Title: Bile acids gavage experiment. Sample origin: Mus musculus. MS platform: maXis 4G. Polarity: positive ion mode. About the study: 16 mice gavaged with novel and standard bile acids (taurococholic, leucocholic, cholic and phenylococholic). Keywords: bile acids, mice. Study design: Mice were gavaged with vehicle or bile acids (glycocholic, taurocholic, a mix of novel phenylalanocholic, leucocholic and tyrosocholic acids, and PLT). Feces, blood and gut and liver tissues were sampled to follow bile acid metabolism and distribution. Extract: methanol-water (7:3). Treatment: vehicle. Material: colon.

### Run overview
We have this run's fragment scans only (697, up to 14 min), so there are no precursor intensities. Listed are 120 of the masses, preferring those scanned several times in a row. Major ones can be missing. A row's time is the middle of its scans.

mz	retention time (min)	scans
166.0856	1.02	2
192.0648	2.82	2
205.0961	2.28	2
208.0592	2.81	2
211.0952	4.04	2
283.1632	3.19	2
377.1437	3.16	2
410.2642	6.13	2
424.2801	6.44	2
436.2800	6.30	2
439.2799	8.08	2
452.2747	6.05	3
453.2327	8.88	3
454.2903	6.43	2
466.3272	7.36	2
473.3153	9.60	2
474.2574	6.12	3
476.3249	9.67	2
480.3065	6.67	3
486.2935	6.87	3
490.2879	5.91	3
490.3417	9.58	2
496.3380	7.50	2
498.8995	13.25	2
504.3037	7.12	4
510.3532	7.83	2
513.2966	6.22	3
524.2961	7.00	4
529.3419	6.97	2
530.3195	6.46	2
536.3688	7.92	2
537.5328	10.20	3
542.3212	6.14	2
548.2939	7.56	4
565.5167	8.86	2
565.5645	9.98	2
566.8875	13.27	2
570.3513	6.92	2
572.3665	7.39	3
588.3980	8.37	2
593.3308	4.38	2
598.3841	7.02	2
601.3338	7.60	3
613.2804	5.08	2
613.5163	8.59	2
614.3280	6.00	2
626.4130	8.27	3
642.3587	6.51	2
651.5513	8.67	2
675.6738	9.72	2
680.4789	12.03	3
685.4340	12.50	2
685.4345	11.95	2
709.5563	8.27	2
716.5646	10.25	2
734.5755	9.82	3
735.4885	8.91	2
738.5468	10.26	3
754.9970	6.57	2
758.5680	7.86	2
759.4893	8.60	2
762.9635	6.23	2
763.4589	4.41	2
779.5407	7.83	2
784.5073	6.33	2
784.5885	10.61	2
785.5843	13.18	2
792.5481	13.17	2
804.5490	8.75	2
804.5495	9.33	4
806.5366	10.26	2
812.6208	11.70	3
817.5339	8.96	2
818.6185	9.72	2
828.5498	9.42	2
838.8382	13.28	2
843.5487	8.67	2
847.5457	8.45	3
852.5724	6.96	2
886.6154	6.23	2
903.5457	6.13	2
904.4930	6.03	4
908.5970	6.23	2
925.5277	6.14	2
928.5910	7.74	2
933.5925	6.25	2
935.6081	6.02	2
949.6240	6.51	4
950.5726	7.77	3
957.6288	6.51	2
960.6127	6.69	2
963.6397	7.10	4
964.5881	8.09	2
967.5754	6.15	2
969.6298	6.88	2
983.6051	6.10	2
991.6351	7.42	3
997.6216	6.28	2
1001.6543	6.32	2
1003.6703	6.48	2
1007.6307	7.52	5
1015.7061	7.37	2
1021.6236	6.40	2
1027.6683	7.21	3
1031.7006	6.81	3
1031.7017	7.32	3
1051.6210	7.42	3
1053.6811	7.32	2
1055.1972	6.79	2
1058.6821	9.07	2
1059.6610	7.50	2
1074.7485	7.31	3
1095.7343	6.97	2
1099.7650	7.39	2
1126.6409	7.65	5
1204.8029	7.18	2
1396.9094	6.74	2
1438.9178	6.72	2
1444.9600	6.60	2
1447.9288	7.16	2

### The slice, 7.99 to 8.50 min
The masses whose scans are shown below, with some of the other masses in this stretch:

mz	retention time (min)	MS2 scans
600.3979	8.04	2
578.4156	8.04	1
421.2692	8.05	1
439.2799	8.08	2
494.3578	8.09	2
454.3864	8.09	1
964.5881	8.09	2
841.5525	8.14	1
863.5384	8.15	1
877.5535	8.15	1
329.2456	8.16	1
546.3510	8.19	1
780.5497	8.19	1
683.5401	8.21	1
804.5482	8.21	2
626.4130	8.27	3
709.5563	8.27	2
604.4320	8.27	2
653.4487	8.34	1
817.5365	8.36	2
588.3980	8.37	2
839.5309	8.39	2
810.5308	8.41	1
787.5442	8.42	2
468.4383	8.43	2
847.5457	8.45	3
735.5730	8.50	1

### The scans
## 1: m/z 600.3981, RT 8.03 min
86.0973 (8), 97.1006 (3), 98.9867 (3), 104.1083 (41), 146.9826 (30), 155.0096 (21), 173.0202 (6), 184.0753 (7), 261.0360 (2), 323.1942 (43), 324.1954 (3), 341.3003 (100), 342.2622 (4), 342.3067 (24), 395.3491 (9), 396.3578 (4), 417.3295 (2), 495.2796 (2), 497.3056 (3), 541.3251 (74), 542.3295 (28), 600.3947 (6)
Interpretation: Composition C30H60NNaO7P+; not identified further.

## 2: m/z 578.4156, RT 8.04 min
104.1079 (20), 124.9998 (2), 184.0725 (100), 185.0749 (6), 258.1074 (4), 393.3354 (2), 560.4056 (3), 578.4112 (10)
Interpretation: lysophosphatidylcholine; LPC 22:1; C30H60NO7P; [M+H]+. The chain is known only by its carbons and double bonds.

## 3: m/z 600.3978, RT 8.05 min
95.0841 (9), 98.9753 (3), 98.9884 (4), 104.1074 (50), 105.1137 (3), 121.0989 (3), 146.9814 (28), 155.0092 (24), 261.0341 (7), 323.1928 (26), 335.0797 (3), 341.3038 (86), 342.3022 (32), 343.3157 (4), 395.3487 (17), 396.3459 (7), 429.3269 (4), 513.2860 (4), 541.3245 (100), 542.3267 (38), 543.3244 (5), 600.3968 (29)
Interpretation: Appears at about the same time as scan 2, and the two masses fit one molecule, C30H60NO7P, as [M+H]+ there and [M+Na]+ here. Probably LPC 22:1, C30H60NO7P, as [M+Na]+.
Peak formulas, by exact mass:
104.1074 C5H14NO+
146.9814 C2H5NaO4P+
341.3038 C21H41O3+
395.3487 C23H48NaO3+
541.3245 C27H51NaO7P+
600.3968 C30H60NNaO7P+ precursor

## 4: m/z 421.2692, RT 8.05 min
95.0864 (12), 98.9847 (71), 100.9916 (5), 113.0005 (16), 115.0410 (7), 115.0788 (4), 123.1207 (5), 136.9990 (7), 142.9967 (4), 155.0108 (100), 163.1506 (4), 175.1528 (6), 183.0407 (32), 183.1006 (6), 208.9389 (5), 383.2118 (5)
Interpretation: Ion formula probably C21H42O6P+. Another ion of the same compound would help confirm this.
Peak formulas, by exact mass:
95.0864 C7H11+
98.9847 H4O4P+
113.0005 CH6O4P+
136.9990 C3H6O4P+
155.0108 C3H8O5P+
183.0407 C5H12O5P+
183.1006 C10H15O3+

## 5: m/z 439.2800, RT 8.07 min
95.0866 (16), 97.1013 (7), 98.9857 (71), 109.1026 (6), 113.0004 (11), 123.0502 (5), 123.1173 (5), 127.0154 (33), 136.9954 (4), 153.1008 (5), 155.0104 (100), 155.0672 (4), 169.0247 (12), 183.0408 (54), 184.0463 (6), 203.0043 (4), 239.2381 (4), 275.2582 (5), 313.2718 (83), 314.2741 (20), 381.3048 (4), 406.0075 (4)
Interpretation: Tentatively CCCCCCCCCCCCCCCC(=O)OCC(O)COP(=O)(O)OCC or a related isomer (C21H43O7P, [M+H]+). Likely class: Glycerophospholipids.
Peak formulas, by exact mass:
97.1013 C7H13+
113.0004 CH6O4P+
123.1173 C9H15+
127.0154 C2H8O4P+
155.0104 C3H8O5P+
183.0408 C5H12O5P+
239.2381 C16H31O+
275.2582 C16H35O3+
313.2718 C19H37O3+

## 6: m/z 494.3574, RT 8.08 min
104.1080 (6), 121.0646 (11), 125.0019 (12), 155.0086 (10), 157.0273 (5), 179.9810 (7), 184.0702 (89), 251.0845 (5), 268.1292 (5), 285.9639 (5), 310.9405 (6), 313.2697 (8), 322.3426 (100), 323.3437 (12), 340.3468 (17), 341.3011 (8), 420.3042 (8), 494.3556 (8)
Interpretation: Composition C25H53NO6P+; not identified further. A better scan would help confirm this.

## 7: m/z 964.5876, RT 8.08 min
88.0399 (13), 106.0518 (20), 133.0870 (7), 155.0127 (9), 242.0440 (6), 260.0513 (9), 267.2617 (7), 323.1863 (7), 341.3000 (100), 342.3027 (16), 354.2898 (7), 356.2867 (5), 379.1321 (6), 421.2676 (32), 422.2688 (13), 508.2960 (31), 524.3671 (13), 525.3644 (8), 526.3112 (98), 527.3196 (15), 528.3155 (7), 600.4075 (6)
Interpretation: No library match. No confident formula. Small ions: 88.0399 C3H6NO2+.

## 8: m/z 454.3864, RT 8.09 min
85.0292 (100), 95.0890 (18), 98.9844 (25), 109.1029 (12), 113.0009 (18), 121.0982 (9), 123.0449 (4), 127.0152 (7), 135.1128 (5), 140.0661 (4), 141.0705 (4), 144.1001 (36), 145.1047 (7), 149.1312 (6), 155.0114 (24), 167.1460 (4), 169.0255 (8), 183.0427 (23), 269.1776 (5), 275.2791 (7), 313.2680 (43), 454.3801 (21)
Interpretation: Composition C27H52NO4+; not identified further.

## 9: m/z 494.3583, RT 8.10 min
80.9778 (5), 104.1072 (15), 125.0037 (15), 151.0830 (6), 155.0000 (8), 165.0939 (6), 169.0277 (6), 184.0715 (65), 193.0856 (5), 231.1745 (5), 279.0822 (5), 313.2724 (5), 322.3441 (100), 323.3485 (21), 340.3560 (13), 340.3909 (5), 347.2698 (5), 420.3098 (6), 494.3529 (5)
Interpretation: Composition C25H53NO6P+; not identified further. A better scan would help confirm this.

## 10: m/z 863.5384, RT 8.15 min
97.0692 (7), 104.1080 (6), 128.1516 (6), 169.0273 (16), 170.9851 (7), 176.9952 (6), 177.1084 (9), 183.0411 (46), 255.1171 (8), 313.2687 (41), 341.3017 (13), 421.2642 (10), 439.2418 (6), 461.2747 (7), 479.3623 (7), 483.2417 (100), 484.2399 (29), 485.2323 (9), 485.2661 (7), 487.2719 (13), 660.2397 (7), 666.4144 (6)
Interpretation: Ion formula probably C46H81NaO11P+. Another ion of the same compound would help confirm this. Much of the strong signal is not assigned to this ion.

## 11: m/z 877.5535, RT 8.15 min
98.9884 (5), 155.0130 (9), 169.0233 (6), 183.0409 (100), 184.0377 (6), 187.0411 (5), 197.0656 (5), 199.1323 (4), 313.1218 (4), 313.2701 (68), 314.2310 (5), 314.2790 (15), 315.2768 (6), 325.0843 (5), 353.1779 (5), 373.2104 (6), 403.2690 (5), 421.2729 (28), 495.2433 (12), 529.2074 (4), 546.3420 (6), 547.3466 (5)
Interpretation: Ion formula probably C42H87O14P2+. Another ion of the same compound would help confirm this.
Peak formulas, by exact mass:
183.0409 C5H12O5P+
197.0656 C6H13O7+
199.1323 C11H19O3+
313.1218 C22H17O2+
547.3466 C28H51O10+

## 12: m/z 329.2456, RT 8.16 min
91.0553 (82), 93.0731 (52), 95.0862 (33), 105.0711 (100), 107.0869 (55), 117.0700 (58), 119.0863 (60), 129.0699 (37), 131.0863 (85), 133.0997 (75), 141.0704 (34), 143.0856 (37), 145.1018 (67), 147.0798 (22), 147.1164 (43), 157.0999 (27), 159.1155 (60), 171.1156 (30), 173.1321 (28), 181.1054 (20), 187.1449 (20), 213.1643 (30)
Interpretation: Composition C22H33O2+; not identified further.

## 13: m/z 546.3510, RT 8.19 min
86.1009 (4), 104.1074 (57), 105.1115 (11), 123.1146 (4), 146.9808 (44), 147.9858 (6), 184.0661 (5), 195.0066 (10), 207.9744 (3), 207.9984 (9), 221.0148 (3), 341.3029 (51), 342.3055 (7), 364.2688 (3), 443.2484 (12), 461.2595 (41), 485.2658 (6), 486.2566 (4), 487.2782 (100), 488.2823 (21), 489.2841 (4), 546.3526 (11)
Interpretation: Tentatively the lipid LPC 18:0 (C26H54NO7P, [M+Na]+).
Peak formulas, by exact mass:
104.1074 C5H14NO+
146.9808 C2H5NaO4P+
207.9984 C3H8NNaO6P+
341.3029 C21H41O3+
487.2782 C23H45NaO7P+
546.3526 C26H54NNaO7P+ precursor

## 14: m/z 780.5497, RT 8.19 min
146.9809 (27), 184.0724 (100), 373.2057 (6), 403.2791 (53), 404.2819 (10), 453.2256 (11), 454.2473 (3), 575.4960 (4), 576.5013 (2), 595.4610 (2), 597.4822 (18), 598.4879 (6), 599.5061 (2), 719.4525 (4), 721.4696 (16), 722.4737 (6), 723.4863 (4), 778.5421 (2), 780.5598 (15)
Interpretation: Ion formula probably C42H80NNaO8P+. Likely class: Glycerophospholipids.
Peak formulas, by exact mass:
146.9809 C2H5NaO4P+
453.2256 C21H37NNaO6P+•
780.5598 C42H80NNaO8P+ precursor

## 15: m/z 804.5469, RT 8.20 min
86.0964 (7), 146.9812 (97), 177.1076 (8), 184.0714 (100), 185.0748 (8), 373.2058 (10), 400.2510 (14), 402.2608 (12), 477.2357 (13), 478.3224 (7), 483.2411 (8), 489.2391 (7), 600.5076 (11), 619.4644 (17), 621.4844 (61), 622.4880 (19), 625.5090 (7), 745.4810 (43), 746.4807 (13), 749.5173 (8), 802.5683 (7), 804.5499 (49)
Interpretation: Ion formula probably C46H79NO8P+.

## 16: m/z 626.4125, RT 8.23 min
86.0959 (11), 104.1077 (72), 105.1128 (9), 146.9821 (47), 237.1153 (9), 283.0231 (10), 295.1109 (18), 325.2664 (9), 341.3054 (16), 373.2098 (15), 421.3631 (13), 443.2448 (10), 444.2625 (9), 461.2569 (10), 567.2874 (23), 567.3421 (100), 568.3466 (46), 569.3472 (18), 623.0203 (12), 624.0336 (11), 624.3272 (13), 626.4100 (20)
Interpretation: Probably LPC 24:2, C32H62NO7P, as [M+Na]+.
Peak formulas, by exact mass:
86.0959 C5H12N+
104.1077 C5H14NO+
146.9821 C2H5NaO4P+
341.3054 C21H41O3+
373.2098 C17H35NaO5P+
421.3631 C25H50NaO3+
567.3421 C29H53NaO7P+
626.4100 C32H62NNaO7P+ precursor

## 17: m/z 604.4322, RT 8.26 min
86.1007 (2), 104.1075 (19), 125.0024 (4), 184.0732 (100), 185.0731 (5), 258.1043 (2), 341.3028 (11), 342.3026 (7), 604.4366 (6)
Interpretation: Appears at about the same time as scan 16, and together they fit one molecule, C32H62NO7P, as [M+Na]+ there and [M+H]+ here. Level 3: LPC 24:2 | C32H62NO7P | [M+H]+. Double-bond position and branching are not determined.
Peak formulas, by exact mass:
104.1075 C5H14NO+
341.3028 C21H41O3+
604.4366 C32H63NO7P+ precursor

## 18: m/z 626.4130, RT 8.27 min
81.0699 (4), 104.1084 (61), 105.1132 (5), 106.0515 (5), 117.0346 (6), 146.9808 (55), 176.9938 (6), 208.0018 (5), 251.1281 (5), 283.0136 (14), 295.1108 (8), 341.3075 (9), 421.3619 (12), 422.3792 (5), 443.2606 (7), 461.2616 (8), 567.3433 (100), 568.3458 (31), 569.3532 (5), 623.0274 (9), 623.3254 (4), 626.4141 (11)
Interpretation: Probably LPC 24:2, C32H62NO7P, as [M+Na]+.
Peak formulas, by exact mass:
81.0699 C6H9+
146.9808 C2H5NaO4P+
251.1281 C14H19O4+
422.3792 C30H48N+
461.2616 C21H43NaO7P+
567.3433 C29H53NaO7P+
626.4141 C32H62NNaO7P+ precursor

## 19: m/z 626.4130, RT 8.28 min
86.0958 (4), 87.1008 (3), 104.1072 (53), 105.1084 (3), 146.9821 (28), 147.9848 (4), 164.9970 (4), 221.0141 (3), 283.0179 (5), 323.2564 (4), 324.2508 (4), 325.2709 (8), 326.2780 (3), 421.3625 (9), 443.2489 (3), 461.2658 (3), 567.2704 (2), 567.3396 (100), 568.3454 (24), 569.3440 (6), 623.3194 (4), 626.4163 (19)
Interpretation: Tentatively the lipid LPC 24:2 (C32H62NO7P, [M+Na]+).
Peak formulas, by exact mass:
104.1072 C5H14NO+
146.9821 C2H5NaO4P+
325.2709 C18H38NaO3+
421.3625 C25H50NaO3+
567.3396 C29H53NaO7P+
626.4163 C32H62NNaO7P+ precursor

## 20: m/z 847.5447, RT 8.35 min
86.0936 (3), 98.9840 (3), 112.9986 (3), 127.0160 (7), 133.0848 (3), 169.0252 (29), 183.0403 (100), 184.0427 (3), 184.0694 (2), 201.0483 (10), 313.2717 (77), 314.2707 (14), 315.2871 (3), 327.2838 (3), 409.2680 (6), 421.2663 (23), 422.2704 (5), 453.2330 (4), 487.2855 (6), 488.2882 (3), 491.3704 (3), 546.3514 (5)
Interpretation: Ion formula probably C46H81NaO10P+. Another ion of the same compound would help confirm this.
Peak formulas, by exact mass:
313.2717 C19H37O3+

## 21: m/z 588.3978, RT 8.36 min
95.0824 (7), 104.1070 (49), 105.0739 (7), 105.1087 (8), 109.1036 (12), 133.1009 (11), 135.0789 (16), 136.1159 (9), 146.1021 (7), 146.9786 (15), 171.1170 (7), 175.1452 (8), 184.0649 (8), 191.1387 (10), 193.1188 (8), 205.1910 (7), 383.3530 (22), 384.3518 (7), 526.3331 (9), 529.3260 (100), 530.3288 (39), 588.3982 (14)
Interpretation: Probably LPC 21:0, C29H60NO7P, as [M+Na]+.
Peak formulas, by exact mass:
104.1070 C5H14NO+
133.1009 C10H13+
135.0789 C7H12NaO+
171.1170 C13H15+
193.1188 C10H18NaO2+
383.3530 C24H47O3+
529.3260 C26H51NaO7P+
588.3982 C29H60NNaO7P+ precursor

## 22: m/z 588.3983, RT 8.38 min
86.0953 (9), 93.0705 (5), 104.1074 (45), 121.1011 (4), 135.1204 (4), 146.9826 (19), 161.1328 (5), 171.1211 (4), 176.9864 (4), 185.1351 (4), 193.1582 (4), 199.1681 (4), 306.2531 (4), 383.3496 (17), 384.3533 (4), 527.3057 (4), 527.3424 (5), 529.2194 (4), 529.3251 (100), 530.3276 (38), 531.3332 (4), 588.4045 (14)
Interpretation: Probably LPC 21:0, C29H60NO7P, as [M+Na]+.
Peak formulas, by exact mass:
86.0953 C5H12N+
93.0705 C7H9+
104.1074 C5H14NO+
121.1011 C9H13+
146.9826 C2H5NaO4P+
161.1328 C12H17+
199.1681 C12H23O2+
383.3496 C24H47O3+
529.3251 C26H51NaO7P+
588.4045 C29H60NNaO7P+ precursor

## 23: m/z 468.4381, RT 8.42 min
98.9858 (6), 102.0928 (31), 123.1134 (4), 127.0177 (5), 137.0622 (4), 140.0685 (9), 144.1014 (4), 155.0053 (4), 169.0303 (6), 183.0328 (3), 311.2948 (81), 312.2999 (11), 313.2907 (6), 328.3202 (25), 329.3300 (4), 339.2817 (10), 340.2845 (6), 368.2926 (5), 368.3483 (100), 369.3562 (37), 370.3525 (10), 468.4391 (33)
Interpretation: Composition C29H58NO3+; not identified further. A better scan would help confirm this.

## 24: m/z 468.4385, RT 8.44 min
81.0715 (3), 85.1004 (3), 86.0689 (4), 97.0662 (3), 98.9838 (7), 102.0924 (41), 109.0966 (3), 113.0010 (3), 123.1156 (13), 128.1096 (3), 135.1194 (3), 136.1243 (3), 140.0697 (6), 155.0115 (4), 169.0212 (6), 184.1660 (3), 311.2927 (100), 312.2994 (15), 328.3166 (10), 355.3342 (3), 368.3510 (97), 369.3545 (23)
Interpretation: [M+H]+ of C29H57NO3; probably CCCCCCCCCCCCCCCCCC(=O)OCCN1C(C)(C)CC(O)CC1(C)C or a near isomer. Likely class: Fatty Acyls. A better scan would help confirm this.
Peak formulas, by exact mass:
140.0697 C7H10NO2+
311.2927 C20H39O2+
368.3510 C23H46NO2+

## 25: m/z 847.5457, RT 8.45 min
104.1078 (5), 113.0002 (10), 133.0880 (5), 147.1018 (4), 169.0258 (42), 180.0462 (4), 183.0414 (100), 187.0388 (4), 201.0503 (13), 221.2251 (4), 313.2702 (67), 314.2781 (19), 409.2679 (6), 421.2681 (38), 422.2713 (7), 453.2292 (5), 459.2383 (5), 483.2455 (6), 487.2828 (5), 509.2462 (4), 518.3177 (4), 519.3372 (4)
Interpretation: Ion formula probably C46H81NaO10P+. Another ion of the same compound would help confirm this.
Peak formulas, by exact mass:
147.1018 C7H15O3+
221.2251 C16H29+
421.2681 C19H43NaO6P+
459.2383 C26H35O7+
483.2455 C23H41NaO7P+
487.2828 C25H44O7P+
509.2462 C21H43NaO10P+

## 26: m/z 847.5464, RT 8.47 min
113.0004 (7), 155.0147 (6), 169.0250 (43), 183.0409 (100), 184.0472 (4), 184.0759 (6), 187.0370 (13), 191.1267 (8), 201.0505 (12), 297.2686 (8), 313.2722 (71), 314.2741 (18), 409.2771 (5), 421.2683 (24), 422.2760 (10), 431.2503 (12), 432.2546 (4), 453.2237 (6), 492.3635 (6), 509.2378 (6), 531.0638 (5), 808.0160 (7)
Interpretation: Ion formula probably C46H81NaO10P+. Another ion of the same compound would help confirm this.
Peak formulas, by exact mass:
191.1267 C9H19O4+
313.2722 C19H37O3+
421.2683 C19H43NaO6P+

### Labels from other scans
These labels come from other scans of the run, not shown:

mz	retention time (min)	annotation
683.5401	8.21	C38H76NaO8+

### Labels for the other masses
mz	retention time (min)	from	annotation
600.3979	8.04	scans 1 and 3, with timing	probably [M+Na]+ of the molecule that gives 578.4156 (LPC 22:1)
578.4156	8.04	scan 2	LPC 22:1, C30H60NO7P [M+H]+
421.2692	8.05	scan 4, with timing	probably [M+H-H2O]+ of the molecule that gives 439.2799 (tentatively CCCCCCCCCCCCCCCC(=O)OCC(O)COP(=O)(O)OCC or an isomer)
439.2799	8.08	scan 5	tentatively CCCCCCCCCCCCCCCC(=O)OCC(O)COP(=O)(O)OCC or an isomer, C21H43O7P [M+H]+
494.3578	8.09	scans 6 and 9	probably C25H53NO6P+
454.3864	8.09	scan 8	probably C27H52NO4+
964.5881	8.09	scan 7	unlabelled
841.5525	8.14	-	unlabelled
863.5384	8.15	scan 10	tentatively C46H81NaO11P+ (the spectrum may be mixed)
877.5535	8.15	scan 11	tentatively C42H87O14P2+
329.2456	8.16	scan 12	probably C22H33O2+
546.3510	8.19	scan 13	tentatively LPC 18:0, C26H54NO7P [M+Na]+
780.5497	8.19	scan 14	tentatively C42H80NNaO8P+
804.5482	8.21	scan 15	tentatively C46H79NO8P+
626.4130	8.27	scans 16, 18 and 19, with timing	probably [M+Na]+ of the molecule that gives 604.4320 (LPC 24:2)
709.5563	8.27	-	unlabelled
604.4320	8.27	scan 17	LPC 24:2, C32H62NO7P [M+H]+
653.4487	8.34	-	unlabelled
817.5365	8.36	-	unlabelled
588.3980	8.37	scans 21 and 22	likely LPC 21:0, C29H60NO7P [M+Na]+
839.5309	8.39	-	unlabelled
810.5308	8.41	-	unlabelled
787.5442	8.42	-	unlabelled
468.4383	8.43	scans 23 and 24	likely CCCCCCCCCCCCCCCCCC(=O)OCCN1C(C)(C)CC(O)CC1(C)C or an isomer, C29H57NO3 [M+H]+, usually a lab contaminant
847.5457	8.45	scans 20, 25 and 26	tentatively C46H81NaO10P+
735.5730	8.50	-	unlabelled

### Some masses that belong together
- At 8.04 min, 2 masses probably come from one molecule, LPC 22:1 (C30H60NO7P): 578.4156 [M+H]+ and 600.3979 [M+Na]+.
- At 8.08 min, 2 masses probably come from one molecule, tentatively CCCCCCCCCCCCCCCC(=O)OCC(O)COP(=O)(O)OCC or an isomer (C21H43O7P): 439.2799 [M+H]+ and 421.2692 [M+H-H2O]+.
- At 8.27 min, 2 masses probably come from one molecule, LPC 24:2 (C32H62NO7P): 604.4320 [M+H]+ and 626.4130 [M+Na]+.